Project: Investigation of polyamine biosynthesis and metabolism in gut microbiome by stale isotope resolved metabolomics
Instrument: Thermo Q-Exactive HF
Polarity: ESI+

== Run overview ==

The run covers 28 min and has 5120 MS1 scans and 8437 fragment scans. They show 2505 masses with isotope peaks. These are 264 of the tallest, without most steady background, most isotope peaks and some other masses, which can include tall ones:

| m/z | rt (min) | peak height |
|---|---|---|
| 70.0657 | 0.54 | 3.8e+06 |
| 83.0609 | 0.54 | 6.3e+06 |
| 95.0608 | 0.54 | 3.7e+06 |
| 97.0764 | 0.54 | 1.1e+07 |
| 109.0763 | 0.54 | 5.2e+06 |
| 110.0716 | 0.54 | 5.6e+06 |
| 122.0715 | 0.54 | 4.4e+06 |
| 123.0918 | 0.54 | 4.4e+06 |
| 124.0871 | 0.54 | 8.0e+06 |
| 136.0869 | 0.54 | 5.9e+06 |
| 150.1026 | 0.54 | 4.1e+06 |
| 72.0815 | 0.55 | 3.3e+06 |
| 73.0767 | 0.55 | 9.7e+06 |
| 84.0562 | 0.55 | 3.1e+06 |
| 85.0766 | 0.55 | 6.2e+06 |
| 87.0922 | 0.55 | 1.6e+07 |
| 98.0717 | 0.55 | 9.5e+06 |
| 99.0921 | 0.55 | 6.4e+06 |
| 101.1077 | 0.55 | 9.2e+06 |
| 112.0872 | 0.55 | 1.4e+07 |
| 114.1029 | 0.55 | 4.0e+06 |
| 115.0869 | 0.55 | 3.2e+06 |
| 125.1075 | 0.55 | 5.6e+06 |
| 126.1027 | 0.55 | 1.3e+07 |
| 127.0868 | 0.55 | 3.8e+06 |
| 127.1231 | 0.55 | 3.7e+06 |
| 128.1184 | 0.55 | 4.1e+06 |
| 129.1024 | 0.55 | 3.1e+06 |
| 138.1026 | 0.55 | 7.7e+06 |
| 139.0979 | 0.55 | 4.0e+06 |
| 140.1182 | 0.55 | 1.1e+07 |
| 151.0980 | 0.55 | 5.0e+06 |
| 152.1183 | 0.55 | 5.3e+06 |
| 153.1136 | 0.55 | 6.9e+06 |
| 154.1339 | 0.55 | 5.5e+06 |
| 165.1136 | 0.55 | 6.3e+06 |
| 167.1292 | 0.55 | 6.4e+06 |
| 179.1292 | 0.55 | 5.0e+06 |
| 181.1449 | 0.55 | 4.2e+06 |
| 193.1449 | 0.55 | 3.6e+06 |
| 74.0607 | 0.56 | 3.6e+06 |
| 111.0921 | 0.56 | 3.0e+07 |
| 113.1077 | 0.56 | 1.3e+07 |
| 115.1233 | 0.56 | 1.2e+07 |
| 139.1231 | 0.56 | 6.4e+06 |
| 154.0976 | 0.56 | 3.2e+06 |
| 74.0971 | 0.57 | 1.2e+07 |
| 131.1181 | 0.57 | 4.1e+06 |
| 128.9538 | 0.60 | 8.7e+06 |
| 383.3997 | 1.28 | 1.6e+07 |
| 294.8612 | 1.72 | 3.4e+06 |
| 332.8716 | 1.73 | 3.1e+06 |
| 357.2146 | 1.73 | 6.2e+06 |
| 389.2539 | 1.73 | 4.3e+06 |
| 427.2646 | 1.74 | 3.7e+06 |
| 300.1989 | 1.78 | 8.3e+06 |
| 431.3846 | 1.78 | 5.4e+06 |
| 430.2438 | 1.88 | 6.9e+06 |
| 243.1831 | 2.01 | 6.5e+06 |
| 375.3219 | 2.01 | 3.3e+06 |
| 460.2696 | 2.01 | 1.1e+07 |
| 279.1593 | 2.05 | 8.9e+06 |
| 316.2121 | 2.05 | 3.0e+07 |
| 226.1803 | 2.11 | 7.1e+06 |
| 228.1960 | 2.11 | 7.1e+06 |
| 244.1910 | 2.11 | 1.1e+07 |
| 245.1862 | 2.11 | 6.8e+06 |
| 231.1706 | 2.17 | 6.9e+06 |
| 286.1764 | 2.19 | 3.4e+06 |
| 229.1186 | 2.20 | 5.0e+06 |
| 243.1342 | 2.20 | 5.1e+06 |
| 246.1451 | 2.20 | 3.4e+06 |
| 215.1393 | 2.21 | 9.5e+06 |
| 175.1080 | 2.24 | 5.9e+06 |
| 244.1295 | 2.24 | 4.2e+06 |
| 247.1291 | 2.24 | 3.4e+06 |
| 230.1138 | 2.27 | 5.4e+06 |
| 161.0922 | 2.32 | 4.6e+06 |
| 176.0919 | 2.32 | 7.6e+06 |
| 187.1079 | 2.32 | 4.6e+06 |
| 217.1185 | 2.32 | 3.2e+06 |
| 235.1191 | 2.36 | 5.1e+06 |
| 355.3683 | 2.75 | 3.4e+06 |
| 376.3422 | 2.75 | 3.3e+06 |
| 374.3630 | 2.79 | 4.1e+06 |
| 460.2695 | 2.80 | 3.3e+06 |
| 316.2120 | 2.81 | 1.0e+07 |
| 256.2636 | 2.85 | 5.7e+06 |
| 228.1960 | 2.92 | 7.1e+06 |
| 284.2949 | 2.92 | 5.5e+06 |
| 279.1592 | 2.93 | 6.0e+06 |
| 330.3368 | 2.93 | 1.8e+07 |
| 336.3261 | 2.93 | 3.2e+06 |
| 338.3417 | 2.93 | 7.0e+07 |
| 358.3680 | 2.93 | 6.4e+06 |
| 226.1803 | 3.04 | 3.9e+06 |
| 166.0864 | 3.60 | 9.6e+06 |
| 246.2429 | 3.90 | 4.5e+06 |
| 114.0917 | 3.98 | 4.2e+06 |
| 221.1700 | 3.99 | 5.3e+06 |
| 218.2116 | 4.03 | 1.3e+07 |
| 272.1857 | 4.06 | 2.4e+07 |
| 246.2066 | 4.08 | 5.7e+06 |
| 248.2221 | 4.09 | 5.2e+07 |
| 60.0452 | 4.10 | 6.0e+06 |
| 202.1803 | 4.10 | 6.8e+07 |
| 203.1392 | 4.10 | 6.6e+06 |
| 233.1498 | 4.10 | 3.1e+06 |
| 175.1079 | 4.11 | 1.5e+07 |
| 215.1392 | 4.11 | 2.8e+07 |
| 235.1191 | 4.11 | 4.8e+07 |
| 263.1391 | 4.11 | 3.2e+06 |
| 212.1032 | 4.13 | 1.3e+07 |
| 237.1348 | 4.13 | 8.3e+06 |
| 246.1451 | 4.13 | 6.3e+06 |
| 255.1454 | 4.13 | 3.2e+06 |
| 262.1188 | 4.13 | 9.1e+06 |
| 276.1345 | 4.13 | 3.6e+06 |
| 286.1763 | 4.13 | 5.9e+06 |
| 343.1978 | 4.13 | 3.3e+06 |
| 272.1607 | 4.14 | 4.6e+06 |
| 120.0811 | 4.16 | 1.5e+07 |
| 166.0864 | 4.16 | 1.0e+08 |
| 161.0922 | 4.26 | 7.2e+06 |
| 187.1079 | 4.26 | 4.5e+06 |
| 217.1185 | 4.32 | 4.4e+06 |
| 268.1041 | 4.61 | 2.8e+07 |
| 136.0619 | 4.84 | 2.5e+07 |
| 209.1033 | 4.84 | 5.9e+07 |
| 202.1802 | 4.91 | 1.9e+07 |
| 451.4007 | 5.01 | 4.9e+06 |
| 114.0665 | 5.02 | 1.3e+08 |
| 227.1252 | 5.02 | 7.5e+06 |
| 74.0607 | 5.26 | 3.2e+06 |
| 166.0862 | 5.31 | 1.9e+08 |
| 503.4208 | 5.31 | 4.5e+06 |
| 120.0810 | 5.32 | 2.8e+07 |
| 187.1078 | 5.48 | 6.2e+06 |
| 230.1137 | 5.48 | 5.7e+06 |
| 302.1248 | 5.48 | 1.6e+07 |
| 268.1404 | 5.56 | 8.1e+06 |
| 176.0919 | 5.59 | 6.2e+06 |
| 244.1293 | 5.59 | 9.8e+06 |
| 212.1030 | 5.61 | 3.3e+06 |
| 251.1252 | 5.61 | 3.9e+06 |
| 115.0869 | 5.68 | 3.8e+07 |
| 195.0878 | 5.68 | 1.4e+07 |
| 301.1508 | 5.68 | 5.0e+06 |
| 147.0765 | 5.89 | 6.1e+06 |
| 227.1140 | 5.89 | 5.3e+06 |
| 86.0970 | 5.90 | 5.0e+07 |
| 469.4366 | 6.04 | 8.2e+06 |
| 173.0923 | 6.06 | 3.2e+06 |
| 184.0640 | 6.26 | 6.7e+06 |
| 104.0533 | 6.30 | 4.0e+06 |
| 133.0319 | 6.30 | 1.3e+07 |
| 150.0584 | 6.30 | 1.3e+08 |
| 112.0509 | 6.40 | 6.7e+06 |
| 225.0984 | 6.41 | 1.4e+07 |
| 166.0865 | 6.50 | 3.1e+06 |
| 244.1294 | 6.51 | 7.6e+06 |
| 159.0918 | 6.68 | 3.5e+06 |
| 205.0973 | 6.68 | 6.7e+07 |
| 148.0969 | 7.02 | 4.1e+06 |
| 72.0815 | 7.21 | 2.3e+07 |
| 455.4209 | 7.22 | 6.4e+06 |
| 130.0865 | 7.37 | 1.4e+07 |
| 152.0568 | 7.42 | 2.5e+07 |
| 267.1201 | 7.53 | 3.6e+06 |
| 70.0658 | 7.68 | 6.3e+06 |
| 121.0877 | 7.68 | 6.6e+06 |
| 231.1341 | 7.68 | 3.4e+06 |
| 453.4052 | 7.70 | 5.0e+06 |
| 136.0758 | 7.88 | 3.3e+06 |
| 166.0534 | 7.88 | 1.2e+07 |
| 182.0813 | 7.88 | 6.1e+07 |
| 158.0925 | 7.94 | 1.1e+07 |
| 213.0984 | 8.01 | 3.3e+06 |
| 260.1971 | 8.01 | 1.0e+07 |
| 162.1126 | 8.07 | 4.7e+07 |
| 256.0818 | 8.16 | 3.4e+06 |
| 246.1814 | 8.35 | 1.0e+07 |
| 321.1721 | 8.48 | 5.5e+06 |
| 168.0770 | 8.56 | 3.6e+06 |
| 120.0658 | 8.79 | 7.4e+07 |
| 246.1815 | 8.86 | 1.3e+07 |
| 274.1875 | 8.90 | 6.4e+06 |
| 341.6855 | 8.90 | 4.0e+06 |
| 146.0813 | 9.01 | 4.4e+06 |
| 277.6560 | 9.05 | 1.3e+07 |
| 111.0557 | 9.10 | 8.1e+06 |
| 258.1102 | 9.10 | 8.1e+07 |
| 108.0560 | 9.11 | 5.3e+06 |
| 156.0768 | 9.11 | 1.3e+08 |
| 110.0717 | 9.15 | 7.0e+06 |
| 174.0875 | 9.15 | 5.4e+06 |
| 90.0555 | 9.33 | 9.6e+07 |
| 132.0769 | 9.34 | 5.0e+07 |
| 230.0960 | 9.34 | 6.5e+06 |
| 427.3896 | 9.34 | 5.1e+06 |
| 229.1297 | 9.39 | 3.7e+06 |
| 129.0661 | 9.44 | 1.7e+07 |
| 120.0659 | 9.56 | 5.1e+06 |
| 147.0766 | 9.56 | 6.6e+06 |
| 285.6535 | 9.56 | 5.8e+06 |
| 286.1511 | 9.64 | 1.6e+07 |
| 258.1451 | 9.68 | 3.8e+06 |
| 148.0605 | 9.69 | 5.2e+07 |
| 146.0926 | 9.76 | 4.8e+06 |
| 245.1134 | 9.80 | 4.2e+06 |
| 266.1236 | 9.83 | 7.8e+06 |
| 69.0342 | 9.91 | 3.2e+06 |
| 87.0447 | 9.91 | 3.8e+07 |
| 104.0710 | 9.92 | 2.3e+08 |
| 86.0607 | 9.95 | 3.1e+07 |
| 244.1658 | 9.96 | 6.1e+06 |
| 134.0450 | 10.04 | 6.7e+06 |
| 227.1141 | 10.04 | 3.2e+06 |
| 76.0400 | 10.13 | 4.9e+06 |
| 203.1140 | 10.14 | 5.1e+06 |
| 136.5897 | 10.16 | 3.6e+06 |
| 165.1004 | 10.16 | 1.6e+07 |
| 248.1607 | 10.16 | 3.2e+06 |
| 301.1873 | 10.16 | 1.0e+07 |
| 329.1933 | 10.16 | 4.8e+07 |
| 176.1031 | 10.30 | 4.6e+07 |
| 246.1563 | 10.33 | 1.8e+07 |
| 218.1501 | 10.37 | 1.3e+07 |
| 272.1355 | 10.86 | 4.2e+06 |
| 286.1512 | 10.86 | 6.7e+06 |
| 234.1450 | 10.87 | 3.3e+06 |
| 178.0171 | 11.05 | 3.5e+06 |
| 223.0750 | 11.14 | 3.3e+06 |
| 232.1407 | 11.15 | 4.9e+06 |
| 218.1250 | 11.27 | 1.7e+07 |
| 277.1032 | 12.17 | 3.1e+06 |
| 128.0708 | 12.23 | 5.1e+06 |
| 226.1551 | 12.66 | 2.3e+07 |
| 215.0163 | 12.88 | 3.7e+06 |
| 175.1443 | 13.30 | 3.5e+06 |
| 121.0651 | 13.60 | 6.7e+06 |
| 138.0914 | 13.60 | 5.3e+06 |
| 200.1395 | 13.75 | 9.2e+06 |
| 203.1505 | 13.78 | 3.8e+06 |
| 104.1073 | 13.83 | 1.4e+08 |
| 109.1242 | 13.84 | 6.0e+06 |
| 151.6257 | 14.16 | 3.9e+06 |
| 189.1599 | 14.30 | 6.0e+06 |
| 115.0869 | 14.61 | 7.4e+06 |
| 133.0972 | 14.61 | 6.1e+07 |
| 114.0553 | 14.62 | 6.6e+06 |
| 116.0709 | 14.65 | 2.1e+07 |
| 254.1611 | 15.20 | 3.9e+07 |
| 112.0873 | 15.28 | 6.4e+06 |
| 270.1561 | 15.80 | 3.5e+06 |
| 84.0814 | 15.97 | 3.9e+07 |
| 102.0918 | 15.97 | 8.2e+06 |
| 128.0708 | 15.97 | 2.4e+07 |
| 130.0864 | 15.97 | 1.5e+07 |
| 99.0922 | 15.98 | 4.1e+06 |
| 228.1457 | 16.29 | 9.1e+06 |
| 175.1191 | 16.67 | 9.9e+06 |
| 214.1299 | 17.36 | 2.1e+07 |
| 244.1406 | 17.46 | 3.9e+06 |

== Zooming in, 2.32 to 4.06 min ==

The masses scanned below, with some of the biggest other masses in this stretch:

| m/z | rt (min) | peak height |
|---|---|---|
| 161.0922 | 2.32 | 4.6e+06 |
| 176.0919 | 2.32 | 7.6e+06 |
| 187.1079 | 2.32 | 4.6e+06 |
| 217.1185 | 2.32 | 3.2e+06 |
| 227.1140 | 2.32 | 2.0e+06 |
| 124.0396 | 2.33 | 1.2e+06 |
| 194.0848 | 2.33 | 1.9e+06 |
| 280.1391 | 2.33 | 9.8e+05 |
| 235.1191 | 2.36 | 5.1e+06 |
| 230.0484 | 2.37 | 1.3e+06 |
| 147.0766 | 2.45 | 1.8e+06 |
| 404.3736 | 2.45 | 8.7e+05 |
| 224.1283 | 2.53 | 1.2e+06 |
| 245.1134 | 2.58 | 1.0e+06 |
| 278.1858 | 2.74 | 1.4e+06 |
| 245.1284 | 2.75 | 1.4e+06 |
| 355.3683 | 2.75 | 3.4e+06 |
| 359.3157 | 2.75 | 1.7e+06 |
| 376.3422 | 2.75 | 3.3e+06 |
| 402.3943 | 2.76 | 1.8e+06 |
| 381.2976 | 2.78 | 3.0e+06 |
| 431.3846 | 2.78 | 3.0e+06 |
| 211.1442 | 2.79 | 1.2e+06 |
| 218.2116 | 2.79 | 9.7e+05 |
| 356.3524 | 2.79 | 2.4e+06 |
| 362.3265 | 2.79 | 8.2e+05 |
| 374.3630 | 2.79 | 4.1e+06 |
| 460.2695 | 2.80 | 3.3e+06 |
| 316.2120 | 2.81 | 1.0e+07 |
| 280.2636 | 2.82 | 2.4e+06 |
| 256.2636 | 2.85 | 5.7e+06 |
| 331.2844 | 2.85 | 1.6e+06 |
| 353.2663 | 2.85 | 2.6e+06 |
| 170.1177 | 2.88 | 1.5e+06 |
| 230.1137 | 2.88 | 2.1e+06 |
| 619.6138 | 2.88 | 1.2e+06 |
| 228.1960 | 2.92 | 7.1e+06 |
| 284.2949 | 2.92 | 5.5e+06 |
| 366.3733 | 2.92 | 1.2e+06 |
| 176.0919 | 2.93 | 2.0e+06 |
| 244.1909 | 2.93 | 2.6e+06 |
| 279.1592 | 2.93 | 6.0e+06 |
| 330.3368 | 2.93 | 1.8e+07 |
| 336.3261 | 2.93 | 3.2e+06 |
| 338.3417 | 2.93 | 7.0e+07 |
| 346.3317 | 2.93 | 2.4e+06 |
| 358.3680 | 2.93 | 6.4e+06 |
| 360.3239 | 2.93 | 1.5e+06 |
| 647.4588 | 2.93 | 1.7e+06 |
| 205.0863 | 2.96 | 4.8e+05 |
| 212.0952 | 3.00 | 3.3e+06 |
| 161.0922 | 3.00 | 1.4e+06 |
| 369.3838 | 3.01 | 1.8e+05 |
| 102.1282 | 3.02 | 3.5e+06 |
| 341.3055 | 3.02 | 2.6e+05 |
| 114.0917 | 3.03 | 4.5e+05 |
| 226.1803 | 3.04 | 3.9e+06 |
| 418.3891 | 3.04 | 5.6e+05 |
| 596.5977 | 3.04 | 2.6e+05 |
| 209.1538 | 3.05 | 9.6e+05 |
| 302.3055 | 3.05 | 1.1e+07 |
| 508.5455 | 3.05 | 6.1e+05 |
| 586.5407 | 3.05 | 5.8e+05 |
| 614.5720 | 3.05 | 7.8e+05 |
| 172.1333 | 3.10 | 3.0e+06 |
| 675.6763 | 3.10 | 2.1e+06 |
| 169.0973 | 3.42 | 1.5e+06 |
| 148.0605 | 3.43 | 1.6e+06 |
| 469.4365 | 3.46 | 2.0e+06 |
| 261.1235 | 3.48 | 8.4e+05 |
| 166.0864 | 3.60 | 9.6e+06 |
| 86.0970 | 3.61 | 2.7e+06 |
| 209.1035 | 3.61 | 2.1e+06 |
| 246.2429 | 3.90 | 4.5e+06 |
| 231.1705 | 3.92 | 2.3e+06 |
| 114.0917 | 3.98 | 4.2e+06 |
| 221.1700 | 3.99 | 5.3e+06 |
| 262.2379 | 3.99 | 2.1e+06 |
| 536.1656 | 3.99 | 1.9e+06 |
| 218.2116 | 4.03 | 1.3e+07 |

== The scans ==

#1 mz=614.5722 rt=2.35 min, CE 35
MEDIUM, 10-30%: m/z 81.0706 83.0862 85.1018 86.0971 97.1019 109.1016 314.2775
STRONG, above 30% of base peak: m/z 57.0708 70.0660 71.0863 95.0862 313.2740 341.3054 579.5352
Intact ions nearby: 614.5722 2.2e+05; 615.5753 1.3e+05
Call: Ion formula C37H76NO5+; adduct and structure open. Confidence 1.00. Class: Glycerolipids.
Fragment ions:
  579.5352 C37H71O4+
  341.3054 C21H41O3+
  313.2740 C19H37O3+
  109.1016 C8H13+
  97.1019 C7H13+
  95.0862 C7H11+
  85.1018 C6H13+
  83.0862 C6H11+
  81.0706 C6H9+
  71.0863 C5H11+
  57.0708 C4H9+

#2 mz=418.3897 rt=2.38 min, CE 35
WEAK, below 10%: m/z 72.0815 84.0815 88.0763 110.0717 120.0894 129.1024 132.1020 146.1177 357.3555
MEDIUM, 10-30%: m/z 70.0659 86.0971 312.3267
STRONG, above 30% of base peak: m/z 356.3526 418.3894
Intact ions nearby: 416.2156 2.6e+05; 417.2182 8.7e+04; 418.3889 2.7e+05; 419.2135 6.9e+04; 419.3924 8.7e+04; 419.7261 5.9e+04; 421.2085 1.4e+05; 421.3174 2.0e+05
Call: Likely CCCCCCCCCCCCCCCCN(CCOCCO)CCOCCO or a close isomer (C24H51NO4, [M+H]+). Confidence 0.72. Class: Organonitrogen compounds.
Fragment ions:
  418.3894 C24H52NO4+ (precursor)
  356.3526 C22H46NO2+
  312.3267 C20H42NO+
  146.1177 C7H16NO2+
  132.1020 C6H14NO2+
  88.0763 C4H10NO+
  86.0971 C5H12N+
  84.0815 C5H10N+
  72.0815 C4H10N+
  70.0659 C4H8N+

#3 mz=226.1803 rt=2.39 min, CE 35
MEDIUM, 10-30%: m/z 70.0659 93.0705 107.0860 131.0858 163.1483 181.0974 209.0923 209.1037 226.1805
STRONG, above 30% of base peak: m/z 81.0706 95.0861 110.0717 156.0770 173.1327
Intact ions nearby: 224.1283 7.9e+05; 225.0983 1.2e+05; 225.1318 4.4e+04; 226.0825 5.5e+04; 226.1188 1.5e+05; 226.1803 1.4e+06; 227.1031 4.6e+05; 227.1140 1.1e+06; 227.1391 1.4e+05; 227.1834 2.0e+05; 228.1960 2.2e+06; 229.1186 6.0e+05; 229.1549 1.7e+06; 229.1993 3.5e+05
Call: Ion formula C13H24NO2+; adduct and structure open. Confidence 0.99.
Fragment ions:
  226.1805 C13H24NO2+ (precursor)
  173.1327 C13H17+
  163.1483 C12H19+
  131.0858 C10H11+
  107.0860 C8H11+
  95.0861 C7H11+
  93.0705 C7H9+
  81.0706 C6H9+
  70.0659 C4H8N+

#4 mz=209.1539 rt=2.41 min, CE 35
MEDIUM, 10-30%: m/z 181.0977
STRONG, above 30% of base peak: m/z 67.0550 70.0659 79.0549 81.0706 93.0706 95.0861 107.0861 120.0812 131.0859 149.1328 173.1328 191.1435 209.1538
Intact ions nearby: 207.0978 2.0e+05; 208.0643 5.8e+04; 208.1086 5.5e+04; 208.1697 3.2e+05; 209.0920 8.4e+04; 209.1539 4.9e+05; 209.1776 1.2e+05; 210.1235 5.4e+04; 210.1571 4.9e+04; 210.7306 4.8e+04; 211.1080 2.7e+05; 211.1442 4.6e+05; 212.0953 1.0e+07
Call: Mass differences fit H2O to 191.1435, 2 H2O to 173.1328, C2H4O2 to 149.1328. Small ions: 149.1328 C11H17+, 107.0861 C8H11+, 95.0861 C7H11+, 93.0706 C7H9+, 81.0706 C6H9+, 79.0549 C6H7+, 67.0550 C5H7+. No formula scored well. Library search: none.

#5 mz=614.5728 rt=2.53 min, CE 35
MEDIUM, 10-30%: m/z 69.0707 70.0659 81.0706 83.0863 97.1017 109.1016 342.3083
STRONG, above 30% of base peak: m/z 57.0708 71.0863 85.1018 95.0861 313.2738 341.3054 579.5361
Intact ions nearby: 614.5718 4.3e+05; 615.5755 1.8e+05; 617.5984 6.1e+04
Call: Ion formula C37H76NO5+; adduct and structure open. Confidence 1.00. Class: Glycerolipids.
Fragment ions:
  579.5361 C37H71O4+
  341.3054 C21H41O3+
  109.1016 C8H13+
  97.1017 C7H13+
  95.0861 C7H11+
  85.1018 C6H13+
  83.0863 C6H11+
  81.0706 C6H9+
  71.0863 C5H11+
  69.0707 C5H9+
  57.0708 C4H9+

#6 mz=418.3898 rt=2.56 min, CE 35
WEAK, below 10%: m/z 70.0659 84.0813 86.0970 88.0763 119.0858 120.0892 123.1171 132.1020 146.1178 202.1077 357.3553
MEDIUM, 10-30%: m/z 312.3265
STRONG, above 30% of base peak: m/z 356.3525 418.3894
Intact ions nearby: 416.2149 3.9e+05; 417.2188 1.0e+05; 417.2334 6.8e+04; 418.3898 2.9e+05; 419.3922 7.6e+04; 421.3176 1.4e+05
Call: Likely CCCCCCCCCCCCCCCCN(CCOCCO)CCOCCO or a close isomer (C24H51NO4, [M+H]+). Confidence 0.72. Class: Organonitrogen compounds.
Fragment ions:
  418.3894 C24H52NO4+ (precursor)
  356.3525 C22H46NO2+
  312.3265 C20H42NO+
  146.1178 C7H16NO2+
  132.1020 C6H14NO2+
  123.1171 C9H15+
  119.0858 C9H11+
  88.0763 C4H10NO+
  86.0970 C5H12N+
  84.0813 C5H10N+
  70.0659 C4H8N+

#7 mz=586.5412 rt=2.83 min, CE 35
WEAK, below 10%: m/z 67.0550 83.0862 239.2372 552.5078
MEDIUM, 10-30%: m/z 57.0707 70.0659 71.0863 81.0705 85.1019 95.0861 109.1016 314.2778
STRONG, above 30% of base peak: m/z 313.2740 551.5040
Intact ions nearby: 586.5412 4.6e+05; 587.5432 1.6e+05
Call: Ion formula C35H72NO5+; adduct and structure open. Confidence 1.00. Class: Glycerolipids.
Fragment ions:
  551.5040 C35H67O4+
  313.2740 C19H37O3+
  239.2372 C16H31O+
  109.1016 C8H13+
  95.0861 C7H11+
  85.1019 C6H13+
  83.0862 C6H11+
  81.0705 C6H9+
  71.0863 C5H11+
  67.0550 C5H7+
  57.0707 C4H9+

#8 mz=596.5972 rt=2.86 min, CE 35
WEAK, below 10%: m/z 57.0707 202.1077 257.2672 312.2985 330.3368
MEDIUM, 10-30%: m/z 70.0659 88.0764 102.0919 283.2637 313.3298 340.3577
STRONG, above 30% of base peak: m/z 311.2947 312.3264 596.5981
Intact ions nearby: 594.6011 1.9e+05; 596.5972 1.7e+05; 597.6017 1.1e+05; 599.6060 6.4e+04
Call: Ion formula C38H78NO3+; adduct and structure open. Confidence 1.00. Class: Fatty Acyls.
Fragment ions:
  596.5981 C38H78NO3+ (precursor)
  340.3577 C22H46NO+
  312.3264 C20H42NO+
  311.2947 C20H39O2+
  283.2637 C18H35O2+
  57.0707 C4H9+

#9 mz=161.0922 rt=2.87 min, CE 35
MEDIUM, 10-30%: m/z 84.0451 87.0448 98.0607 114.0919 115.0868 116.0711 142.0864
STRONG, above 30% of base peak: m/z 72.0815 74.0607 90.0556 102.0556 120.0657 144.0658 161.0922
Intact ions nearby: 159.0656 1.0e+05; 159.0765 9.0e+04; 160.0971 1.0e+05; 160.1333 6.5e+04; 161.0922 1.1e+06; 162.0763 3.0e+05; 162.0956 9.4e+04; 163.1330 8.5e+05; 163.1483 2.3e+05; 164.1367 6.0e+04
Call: Ion formula C6H13N2O3+; adduct and structure open. Confidence 1.00. Class: Carboxylic acids and derivatives.
Fragment ions:
  161.0922 C6H13N2O3+ (precursor)
  144.0658 C6H10NO3+
  120.0657 C4H10NO3+
  116.0711 C5H10NO2+
  115.0868 C5H11N2O+
  102.0556 C4H8NO2+
  98.0607 C5H8NO+
  90.0556 C3H8NO2+
  87.0448 C4H7O2+
  84.0451 C4H6NO+
  74.0607 C3H8NO+
  72.0815 C4H10N+

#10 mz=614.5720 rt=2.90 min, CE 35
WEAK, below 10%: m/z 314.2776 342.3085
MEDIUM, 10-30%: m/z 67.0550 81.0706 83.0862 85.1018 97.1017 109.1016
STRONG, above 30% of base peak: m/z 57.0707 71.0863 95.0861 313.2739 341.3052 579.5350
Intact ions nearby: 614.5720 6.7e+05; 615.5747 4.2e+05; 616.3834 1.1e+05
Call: Level 3: DG 16:0_18:0 | C37H72O5 | [M+NH4]+.
Fragment ions:
  109.1016 C8H13+
  97.1017 C7H13+
  95.0861 C7H11+
  85.1018 C6H13+
  83.0862 C6H11+
  81.0706 C6H9+
  71.0863 C5H11+
  67.0550 C5H7+
  57.0707 C4H9+

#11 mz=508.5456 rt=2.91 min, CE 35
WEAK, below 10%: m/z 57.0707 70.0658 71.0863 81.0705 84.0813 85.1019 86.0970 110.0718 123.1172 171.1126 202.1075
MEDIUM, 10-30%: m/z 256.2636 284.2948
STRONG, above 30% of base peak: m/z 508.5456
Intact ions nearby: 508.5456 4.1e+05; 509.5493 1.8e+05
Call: C34H70NO+; most likely C34H69NO as [M+H]+. No structure assigned. Confidence 0.75.
Fragment ions:
  508.5456 C34H70NO+ (precursor)
  256.2636 C16H34NO+
  123.1172 C9H15+
  86.0970 C5H12N+
  85.1019 C6H13+
  84.0813 C5H10N+
  81.0705 C6H9+
  71.0863 C5H11+
  70.0658 C4H8N+
  57.0707 C4H9+

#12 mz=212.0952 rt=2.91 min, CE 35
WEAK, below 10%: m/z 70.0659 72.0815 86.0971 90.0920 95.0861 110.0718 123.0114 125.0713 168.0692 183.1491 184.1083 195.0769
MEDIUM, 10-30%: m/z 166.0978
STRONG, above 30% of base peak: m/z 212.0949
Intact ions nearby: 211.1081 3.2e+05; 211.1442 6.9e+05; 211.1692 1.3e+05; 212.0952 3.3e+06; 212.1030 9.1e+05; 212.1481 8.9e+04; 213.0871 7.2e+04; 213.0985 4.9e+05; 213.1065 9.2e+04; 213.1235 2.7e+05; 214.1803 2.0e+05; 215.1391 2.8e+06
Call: Ion formula probably C7H18NO4S+. Confidence 0.51.
Fragment ions:
  212.0949 C7H18NO4S+ (precursor)
  168.0692 C5H14NO3S+
  123.0114 C3H7O3S+
  95.0861 C7H11+
  90.0920 C4H12NO+
  86.0971 C5H12N+
  72.0815 C4H10N+
  70.0659 C4H8N+

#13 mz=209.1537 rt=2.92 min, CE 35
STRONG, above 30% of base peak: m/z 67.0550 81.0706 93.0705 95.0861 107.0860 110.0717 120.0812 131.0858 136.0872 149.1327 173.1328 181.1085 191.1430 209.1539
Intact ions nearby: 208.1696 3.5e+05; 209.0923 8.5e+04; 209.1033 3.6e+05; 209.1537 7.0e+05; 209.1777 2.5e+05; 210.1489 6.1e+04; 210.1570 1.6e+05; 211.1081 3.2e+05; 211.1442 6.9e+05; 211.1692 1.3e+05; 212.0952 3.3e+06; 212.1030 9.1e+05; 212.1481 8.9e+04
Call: The ion is best explained as C13H21O2+.
Fragment ions:
  209.1539 C13H21O2+ (precursor)
  191.1430 C13H19O+
  173.1328 C13H17+
  149.1327 C11H17+
  131.0858 C10H11+
  107.0860 C8H11+
  95.0861 C7H11+
  93.0705 C7H9+
  81.0706 C6H9+
  67.0550 C5H7+

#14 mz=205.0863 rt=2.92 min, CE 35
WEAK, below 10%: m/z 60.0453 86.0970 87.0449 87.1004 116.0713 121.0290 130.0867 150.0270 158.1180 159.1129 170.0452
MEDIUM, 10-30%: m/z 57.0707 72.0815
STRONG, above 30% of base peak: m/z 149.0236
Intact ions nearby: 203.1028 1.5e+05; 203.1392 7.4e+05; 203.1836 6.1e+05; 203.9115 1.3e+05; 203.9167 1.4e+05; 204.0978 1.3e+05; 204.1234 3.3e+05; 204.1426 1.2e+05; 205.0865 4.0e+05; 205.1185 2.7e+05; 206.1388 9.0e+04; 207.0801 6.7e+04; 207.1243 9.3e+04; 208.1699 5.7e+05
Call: Ion formula C12H13O3+; adduct and structure open. Confidence 0.98.
Possible structures for C12H14O4 [M+H-H2O]+ (probability):
  Diethyl phthalate, CCOC(=O)c1ccccc1C(=O)OCC, p=16%
  Monobutyl phthalate, CCCCOC(=O)c1ccccc1C(=O)O, p=7%
  something else, p=77%
Fragment ions:
  149.0236 C8H5O3+
  57.0707 C4H9+

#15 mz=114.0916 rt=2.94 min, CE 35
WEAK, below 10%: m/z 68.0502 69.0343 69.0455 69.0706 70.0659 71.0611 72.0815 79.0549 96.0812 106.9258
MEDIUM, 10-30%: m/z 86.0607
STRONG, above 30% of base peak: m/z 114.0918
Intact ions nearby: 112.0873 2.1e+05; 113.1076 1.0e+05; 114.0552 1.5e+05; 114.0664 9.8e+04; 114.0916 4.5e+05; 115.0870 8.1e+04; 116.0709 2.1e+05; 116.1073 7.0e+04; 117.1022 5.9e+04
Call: Ion formula C6H12NO+; adduct and structure open. This scan alone may not settle the call. Confidence 0.98.
Fragment ions:
  114.0918 C6H12NO+ (precursor)
  96.0812 C6H10N+
  86.0607 C4H8NO+
  79.0549 C6H7+
  72.0815 C4H10N+
  70.0659 C4H8N+
  69.0706 C5H9+
  69.0343 C4H5O+
  68.0502 C4H6N+

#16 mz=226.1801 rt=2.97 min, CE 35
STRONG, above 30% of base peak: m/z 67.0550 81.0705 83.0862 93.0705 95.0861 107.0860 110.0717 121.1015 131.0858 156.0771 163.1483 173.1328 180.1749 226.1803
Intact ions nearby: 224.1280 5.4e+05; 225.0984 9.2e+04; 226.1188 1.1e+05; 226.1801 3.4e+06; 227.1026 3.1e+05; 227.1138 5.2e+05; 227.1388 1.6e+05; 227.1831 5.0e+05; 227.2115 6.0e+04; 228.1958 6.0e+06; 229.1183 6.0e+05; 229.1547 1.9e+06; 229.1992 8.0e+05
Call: Ion formula C13H24NO2+; adduct and structure open. Confidence 1.00.
Fragment ions:
  226.1803 C13H24NO2+ (precursor)
  180.1749 C12H22N+
  173.1328 C13H17+
  163.1483 C12H19+
  131.0858 C10H11+
  121.1015 C9H13+
  107.0860 C8H11+
  95.0861 C7H11+
  93.0705 C7H9+
  83.0862 C6H11+
  81.0705 C6H9+
  67.0550 C5H7+

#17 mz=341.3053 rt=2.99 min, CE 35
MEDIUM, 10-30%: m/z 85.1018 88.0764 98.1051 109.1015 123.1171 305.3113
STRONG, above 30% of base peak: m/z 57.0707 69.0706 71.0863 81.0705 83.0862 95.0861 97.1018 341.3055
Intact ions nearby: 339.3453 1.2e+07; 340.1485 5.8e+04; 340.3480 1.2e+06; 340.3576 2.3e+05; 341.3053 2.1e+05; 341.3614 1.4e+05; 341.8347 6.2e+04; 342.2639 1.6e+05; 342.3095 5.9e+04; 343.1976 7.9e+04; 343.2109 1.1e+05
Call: This mass peaks at the same time as that of scan 1, whose fragments include this mass, so it may be a piece formed before the scan. Without that clue: Small ions: 123.1171 C9H15+, 109.1015 C8H13+, 97.1018 C7H13+, 95.0861 C7H11+, 88.0764 C4H10NO+, 85.1018 C6H13+, 83.0862 C6H11+, 81.0705 C6H9+, 71.0863 C5H11+, 69.0706 C5H9+. No formula scored well. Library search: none.

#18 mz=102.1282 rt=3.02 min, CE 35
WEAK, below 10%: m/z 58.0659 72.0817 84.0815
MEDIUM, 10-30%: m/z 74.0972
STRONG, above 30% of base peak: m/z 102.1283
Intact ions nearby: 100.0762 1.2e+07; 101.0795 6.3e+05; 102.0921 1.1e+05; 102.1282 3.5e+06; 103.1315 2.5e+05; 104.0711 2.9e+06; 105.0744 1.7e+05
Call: C6H16N+; most likely C6H15N as [M+H]+. No structure assigned. Confidence 0.93. Class: Organonitrogen compounds.
Possible structures for C6H15N [M+H]+ (probability):
  Triethylamine, CCN(CC)CC, p=45%
  something else, p=55%
Fragment ions:
  102.1283 C6H16N+ (precursor)
  74.0972 C4H12N+
  72.0817 C4H10N+
  58.0659 C3H8N+

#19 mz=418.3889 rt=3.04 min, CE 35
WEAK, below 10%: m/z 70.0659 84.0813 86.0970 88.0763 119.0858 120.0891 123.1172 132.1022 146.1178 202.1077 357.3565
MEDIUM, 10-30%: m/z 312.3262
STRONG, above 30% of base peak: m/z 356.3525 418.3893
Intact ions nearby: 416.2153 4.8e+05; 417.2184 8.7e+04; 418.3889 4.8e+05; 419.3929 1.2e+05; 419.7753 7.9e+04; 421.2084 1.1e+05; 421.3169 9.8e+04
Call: Ion formula probably C24H52NO4+.

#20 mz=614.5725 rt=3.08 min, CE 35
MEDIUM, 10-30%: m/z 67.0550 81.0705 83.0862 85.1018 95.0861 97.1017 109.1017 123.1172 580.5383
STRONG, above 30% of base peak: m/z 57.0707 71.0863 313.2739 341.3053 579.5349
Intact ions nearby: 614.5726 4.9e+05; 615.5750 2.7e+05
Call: Fragments are those of a diacylglycerol. Mass fits DG 16:0_18:0, C37H72O5, as [M+NH4]+. Branching and the place of the chain on the backbone are not determined.
Fragment ions:
  341.3053 C21H41O3+
  313.2739 C19H37O3+
  123.1172 C9H15+
  109.1017 C8H13+
  97.1017 C7H13+
  95.0861 C7H11+
  85.1018 C6H13+
  83.0862 C6H11+
  81.0705 C6H9+
  71.0863 C5H11+
  67.0550 C5H7+
  57.0707 C4H9+

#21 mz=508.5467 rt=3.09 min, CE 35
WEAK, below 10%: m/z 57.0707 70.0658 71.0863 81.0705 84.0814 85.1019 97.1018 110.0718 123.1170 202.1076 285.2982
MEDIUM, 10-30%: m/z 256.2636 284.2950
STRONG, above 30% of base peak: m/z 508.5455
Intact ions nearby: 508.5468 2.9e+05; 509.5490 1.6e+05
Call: C34H70NO+; most likely C34H69NO as [M+H]+. No structure assigned. Confidence 0.74.
Fragment ions:
  508.5455 C34H70NO+ (precursor)
  284.2950 C18H38NO+
  256.2636 C16H34NO+
  123.1170 C9H15+
  97.1018 C7H13+
  85.1019 C6H13+
  84.0814 C5H10N+
  81.0705 C6H9+
  71.0863 C5H11+
  70.0658 C4H8N+
  57.0707 C4H9+

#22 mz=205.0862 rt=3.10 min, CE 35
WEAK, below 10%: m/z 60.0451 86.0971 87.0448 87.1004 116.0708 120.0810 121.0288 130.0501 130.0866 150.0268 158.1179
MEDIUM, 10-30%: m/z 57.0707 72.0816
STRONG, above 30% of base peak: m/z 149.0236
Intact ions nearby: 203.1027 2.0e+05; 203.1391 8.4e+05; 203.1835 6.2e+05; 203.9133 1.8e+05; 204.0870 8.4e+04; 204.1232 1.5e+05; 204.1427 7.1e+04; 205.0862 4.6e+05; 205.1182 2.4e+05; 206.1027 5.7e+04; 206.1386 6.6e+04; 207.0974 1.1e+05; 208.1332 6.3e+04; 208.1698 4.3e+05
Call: Ion formula C12H13O3+; adduct and structure open. Confidence 0.99.
Fragment ions:
  149.0236 C8H5O3+
  121.0288 C7H5O2+
  57.0707 C4H9+

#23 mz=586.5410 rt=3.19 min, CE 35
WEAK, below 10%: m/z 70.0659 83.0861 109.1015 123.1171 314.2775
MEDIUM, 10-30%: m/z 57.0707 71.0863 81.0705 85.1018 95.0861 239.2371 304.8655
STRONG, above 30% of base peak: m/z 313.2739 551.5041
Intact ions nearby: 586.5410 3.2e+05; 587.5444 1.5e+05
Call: Lipid: DG 16:0_16:0 (C35H68O5, [M+NH4]+).
Fragment ions:
  551.5041 C35H67O4+
  313.2739 C19H37O3+
  239.2371 C16H31O+
  123.1171 C9H15+
  109.1015 C8H13+
  95.0861 C7H11+
  85.1018 C6H13+
  83.0861 C6H11+
  81.0705 C6H9+
  71.0863 C5H11+
  70.0659 C4H8N+
  57.0707 C4H9+

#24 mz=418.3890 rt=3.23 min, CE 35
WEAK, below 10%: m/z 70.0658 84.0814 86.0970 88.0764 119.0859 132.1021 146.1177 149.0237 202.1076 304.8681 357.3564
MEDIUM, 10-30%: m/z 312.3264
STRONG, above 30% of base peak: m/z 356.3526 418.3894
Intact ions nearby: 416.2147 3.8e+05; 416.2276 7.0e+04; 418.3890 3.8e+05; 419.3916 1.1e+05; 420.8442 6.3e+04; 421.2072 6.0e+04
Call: Ion formula probably C24H52NO4+. Confidence 0.89. Class: Organonitrogen compounds.
Fragment ions:
  418.3894 C24H52NO4+ (precursor)
  356.3526 C22H46NO2+
  312.3264 C20H42NO+
  146.1177 C7H16NO2+
  132.1021 C6H14NO2+
  119.0859 C9H11+
  88.0764 C4H10NO+
  86.0970 C5H12N+
  84.0814 C5H10N+
  70.0658 C4H8N+

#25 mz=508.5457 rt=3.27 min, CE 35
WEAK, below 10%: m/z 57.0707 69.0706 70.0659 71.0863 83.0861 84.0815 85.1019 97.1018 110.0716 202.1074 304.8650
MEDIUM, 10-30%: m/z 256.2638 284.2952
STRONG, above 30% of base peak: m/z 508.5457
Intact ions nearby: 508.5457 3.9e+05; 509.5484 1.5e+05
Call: C34H70NO+; most likely C34H69NO as [M+H]+. No structure assigned. Confidence 0.75.
Fragment ions:
  508.5457 C34H70NO+ (precursor)
  284.2952 C18H38NO+
  256.2638 C16H34NO+
  97.1018 C7H13+
  85.1019 C6H13+
  84.0815 C5H10N+
  83.0861 C6H11+
  71.0863 C5H11+
  70.0659 C4H8N+
  69.0706 C5H9+
  57.0707 C4H9+

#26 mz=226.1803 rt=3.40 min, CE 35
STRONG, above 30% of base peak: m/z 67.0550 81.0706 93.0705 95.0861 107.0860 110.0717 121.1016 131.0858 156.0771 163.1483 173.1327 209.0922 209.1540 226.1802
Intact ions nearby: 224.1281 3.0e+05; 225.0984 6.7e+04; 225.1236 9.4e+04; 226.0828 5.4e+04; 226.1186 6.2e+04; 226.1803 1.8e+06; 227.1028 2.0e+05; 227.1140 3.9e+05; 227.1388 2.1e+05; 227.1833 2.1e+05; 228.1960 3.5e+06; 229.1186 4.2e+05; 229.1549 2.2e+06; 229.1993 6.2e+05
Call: Ion formula C13H24NO2+; adduct and structure open. Confidence 0.99.
Fragment ions:
  226.1802 C13H24NO2+ (precursor)
  209.1540 C13H21O2+
  173.1327 C13H17+
  163.1483 C12H19+
  131.0858 C10H11+
  121.1016 C9H13+
  107.0860 C8H11+
  95.0861 C7H11+
  93.0705 C7H9+
  81.0706 C6H9+
  67.0550 C5H7+

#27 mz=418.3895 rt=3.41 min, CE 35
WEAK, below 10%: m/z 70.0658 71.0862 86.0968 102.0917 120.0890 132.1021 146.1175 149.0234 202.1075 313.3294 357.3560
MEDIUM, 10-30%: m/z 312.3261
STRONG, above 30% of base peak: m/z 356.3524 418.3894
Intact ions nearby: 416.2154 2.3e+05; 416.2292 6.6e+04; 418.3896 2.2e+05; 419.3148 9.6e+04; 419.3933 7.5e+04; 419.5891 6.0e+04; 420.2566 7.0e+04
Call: Ion formula probably C24H52NO4+.

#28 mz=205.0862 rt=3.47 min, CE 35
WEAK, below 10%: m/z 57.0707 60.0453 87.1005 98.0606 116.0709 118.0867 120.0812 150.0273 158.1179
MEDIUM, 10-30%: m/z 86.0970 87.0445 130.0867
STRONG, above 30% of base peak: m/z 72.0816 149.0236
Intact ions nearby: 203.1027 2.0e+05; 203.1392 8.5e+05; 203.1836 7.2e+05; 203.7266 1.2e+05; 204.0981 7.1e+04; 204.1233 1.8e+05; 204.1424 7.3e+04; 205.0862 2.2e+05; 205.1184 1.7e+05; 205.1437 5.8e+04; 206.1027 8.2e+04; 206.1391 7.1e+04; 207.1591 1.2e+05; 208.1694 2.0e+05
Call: Mass differences fit C4H8 to 149.0236. Small ions: 158.1179 C8H16NO2+, 149.0236 C8H5O3+, 130.0867 C6H12NO2+, 98.0606 C5H8NO+, 87.0445 C4H7O2+, 86.0970 C5H12N+, 72.0816 C4H10N+. Possible markers: 149.0236 (phthalate). No formula scored well. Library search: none. The spectrum may be mixed.

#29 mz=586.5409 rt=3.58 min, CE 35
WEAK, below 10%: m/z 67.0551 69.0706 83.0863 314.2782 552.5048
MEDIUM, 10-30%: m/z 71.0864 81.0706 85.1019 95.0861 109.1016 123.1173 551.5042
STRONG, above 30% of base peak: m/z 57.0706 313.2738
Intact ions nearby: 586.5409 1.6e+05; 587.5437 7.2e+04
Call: Lipid: DG 16:0_16:0 (C35H68O5, [M+NH4]+).
Fragment ions:
  551.5042 C35H67O4+
  123.1173 C9H15+
  109.1016 C8H13+
  95.0861 C7H11+
  85.1019 C6H13+
  83.0863 C6H11+
  81.0706 C6H9+
  71.0864 C5H11+
  69.0706 C5H9+
  67.0551 C5H7+
  57.0706 C4H9+

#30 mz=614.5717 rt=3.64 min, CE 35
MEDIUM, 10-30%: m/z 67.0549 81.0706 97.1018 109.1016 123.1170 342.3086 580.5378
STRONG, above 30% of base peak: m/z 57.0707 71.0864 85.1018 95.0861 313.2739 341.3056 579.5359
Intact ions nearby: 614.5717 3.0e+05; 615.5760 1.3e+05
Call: Lipid: DG 16:0_18:0 (C37H72O5, [M+NH4]+).
Fragment ions:
  579.5359 C37H71O4+
  341.3056 C21H41O3+
  313.2739 C19H37O3+
  123.1170 C9H15+
  109.1016 C8H13+
  97.1018 C7H13+
  95.0861 C7H11+
  85.1018 C6H13+
  81.0706 C6H9+
  71.0864 C5H11+
  67.0549 C5H7+
  57.0707 C4H9+

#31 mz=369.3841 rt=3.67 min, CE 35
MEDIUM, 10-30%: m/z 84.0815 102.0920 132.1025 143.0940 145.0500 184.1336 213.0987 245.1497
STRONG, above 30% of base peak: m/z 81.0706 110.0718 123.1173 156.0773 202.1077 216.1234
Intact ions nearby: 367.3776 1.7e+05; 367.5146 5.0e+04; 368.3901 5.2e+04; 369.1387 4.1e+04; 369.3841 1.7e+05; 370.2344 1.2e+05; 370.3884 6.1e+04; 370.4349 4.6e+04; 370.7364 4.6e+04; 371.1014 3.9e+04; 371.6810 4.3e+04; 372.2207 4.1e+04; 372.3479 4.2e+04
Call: Small ions: 156.0773 C6H10N3O2+, 145.0500 C6H9O4+, 132.1025 C6H14NO2+, 123.1173 C9H15+, 110.0718 C5H8N3+, 102.0920 C5H12NO+, 84.0815 C5H10N+, 81.0706 C6H9+. Possible markers: 110.0718 (histidine immonium), 84.0815 (lysine or pipecolate immonium). No formula scored well. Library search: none.

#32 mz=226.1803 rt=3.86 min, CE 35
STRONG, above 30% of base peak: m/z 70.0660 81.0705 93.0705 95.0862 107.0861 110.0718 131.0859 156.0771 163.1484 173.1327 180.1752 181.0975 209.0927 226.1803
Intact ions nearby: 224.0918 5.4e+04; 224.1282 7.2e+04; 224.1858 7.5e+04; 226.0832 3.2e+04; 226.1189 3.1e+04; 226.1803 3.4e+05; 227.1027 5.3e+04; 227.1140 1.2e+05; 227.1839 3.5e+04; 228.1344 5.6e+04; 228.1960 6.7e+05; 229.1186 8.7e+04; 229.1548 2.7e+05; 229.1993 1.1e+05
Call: Ion formula C13H24NO2+; adduct and structure open. Confidence 0.99.
Fragment ions:
  226.1803 C13H24NO2+ (precursor)
  180.1752 C12H22N+
  173.1327 C13H17+
  163.1484 C12H19+
  131.0859 C10H11+
  107.0861 C8H11+
  95.0862 C7H11+
  93.0705 C7H9+
  81.0705 C6H9+
  70.0660 C4H8N+

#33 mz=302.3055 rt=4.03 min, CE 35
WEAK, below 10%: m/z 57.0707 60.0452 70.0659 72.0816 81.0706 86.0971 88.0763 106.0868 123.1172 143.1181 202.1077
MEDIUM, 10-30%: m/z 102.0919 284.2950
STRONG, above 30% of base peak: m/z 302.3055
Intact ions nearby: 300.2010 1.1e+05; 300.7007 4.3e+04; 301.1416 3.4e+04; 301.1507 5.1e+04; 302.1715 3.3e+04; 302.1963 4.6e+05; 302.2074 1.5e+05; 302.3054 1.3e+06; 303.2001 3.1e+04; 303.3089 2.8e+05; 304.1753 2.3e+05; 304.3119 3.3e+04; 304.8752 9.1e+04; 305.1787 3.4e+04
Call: Ion formula C18H40NO2+; adduct and structure open. Confidence 1.00.
Fragment ions:
  302.3055 C18H40NO2+ (precursor)
  284.2950 C18H38NO+
  123.1172 C9H15+
  81.0706 C6H9+
  57.0707 C4H9+

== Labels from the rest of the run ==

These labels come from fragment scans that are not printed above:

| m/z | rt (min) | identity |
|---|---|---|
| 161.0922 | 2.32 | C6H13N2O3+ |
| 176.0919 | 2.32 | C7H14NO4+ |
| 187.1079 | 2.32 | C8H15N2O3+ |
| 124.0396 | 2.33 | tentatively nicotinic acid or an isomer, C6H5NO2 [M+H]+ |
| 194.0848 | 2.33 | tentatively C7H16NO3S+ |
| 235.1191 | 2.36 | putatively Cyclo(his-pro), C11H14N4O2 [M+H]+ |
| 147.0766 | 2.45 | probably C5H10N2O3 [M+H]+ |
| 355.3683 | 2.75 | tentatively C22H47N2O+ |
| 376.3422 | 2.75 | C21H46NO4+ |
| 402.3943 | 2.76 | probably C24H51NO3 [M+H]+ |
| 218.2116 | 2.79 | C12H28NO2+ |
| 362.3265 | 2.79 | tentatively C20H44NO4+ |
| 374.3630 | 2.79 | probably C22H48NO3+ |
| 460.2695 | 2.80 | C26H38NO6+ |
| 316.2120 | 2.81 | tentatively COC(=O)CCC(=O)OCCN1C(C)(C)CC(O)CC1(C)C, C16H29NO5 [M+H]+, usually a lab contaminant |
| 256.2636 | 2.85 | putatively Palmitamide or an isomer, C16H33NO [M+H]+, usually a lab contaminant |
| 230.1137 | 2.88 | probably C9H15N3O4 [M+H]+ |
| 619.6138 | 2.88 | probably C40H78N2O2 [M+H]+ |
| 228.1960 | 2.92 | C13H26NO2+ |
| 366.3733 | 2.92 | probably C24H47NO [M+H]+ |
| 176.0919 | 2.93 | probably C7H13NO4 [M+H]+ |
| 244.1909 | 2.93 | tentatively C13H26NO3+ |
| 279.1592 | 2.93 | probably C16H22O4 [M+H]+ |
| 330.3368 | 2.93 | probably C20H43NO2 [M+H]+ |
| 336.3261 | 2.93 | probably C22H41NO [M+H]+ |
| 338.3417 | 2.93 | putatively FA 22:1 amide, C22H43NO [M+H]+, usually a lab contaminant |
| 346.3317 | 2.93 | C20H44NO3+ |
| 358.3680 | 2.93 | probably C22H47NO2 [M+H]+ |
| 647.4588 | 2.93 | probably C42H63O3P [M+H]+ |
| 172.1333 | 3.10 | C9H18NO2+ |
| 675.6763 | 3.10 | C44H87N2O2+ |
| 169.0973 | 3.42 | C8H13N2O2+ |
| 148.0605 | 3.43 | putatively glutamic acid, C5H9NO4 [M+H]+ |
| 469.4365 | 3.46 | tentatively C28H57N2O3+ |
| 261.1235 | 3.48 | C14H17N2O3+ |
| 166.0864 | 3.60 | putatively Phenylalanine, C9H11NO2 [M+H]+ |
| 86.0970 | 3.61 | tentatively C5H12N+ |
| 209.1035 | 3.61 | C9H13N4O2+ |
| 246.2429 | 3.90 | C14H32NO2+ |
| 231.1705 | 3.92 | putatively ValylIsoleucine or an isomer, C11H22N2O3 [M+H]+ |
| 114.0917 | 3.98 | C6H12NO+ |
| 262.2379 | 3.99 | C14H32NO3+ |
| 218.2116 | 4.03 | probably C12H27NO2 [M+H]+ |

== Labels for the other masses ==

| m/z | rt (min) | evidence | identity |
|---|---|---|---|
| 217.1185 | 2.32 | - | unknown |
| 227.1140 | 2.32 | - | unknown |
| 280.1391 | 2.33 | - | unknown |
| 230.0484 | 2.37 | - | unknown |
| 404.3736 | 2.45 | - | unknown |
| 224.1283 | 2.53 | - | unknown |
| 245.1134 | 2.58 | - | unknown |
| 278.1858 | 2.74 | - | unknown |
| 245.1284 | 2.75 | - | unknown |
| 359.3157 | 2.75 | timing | probably [M+H]+ of the molecule that gives 376.3422 (C21H42O4) |
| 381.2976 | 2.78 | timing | probably [M+Na]+ of the molecule that gives 376.3422 (C21H42O4) |
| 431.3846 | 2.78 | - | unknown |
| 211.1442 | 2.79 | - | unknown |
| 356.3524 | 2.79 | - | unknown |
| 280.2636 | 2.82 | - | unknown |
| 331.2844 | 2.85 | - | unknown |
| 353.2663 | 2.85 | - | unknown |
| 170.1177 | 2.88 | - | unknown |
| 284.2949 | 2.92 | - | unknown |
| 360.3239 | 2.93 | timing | probably [M+Na]+ of the molecule that gives 338.3417 (putatively FA 22:1 amide), usually a lab contaminant |
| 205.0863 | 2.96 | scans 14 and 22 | C12H13O3+ |
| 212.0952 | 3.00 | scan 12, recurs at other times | tentatively C7H18NO4S+ (perhaps background, or a peak's tail) |
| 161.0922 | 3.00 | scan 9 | C6H13N2O3+ |
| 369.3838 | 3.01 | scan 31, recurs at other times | unknown (perhaps background, or a peak's tail) |
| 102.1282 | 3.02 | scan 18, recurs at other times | probably C6H15N [M+H]+ (perhaps background, or a peak's tail) |
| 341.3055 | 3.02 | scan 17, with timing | probably an in-source fragment of the molecule that gives 614.5720 (DG 16:0_18:0) |
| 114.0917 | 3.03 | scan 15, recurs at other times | probably C6H12NO+ (perhaps background, or a peak's tail) |
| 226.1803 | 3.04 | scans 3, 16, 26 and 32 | C13H24NO2+ |
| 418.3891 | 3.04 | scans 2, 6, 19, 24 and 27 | likely CCCCCCCCCCCCCCCCN(CCOCCO)CCOCCO or an isomer, C24H51NO4 [M+H]+, usually a lab contaminant |
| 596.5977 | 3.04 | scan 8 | C38H78NO3+ |
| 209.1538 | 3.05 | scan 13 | C13H21O2+ |
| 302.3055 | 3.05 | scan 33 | C18H40NO2+ |
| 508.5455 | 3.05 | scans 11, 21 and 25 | probably C34H69NO [M+H]+ |
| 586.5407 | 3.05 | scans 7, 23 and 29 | DG 16:0_16:0, C35H68O5 [M+NH4]+ |
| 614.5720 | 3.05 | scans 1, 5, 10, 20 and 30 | DG 16:0_18:0, C37H72O5 [M+NH4]+ |
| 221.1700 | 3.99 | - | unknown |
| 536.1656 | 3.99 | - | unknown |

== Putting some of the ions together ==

- At 2.75 min, 3 masses probably come from one molecule, C21H42O4: 376.3422 [M+NH4]+, 359.3157 [M+H]+ and 381.2976 [M+Na]+.
- At 2.93 min, 2 masses probably come from one molecule, putatively FA 22:1 amide (C22H43NO), usually a lab contaminant: 338.3417 [M+H]+ and 360.3239 [M+Na]+.
- At 3.05 min, 2 masses probably come from one molecule, DG 16:0_18:0 (C37H72O5): 614.5720 [M+NH4]+ and 341.3055 fragment.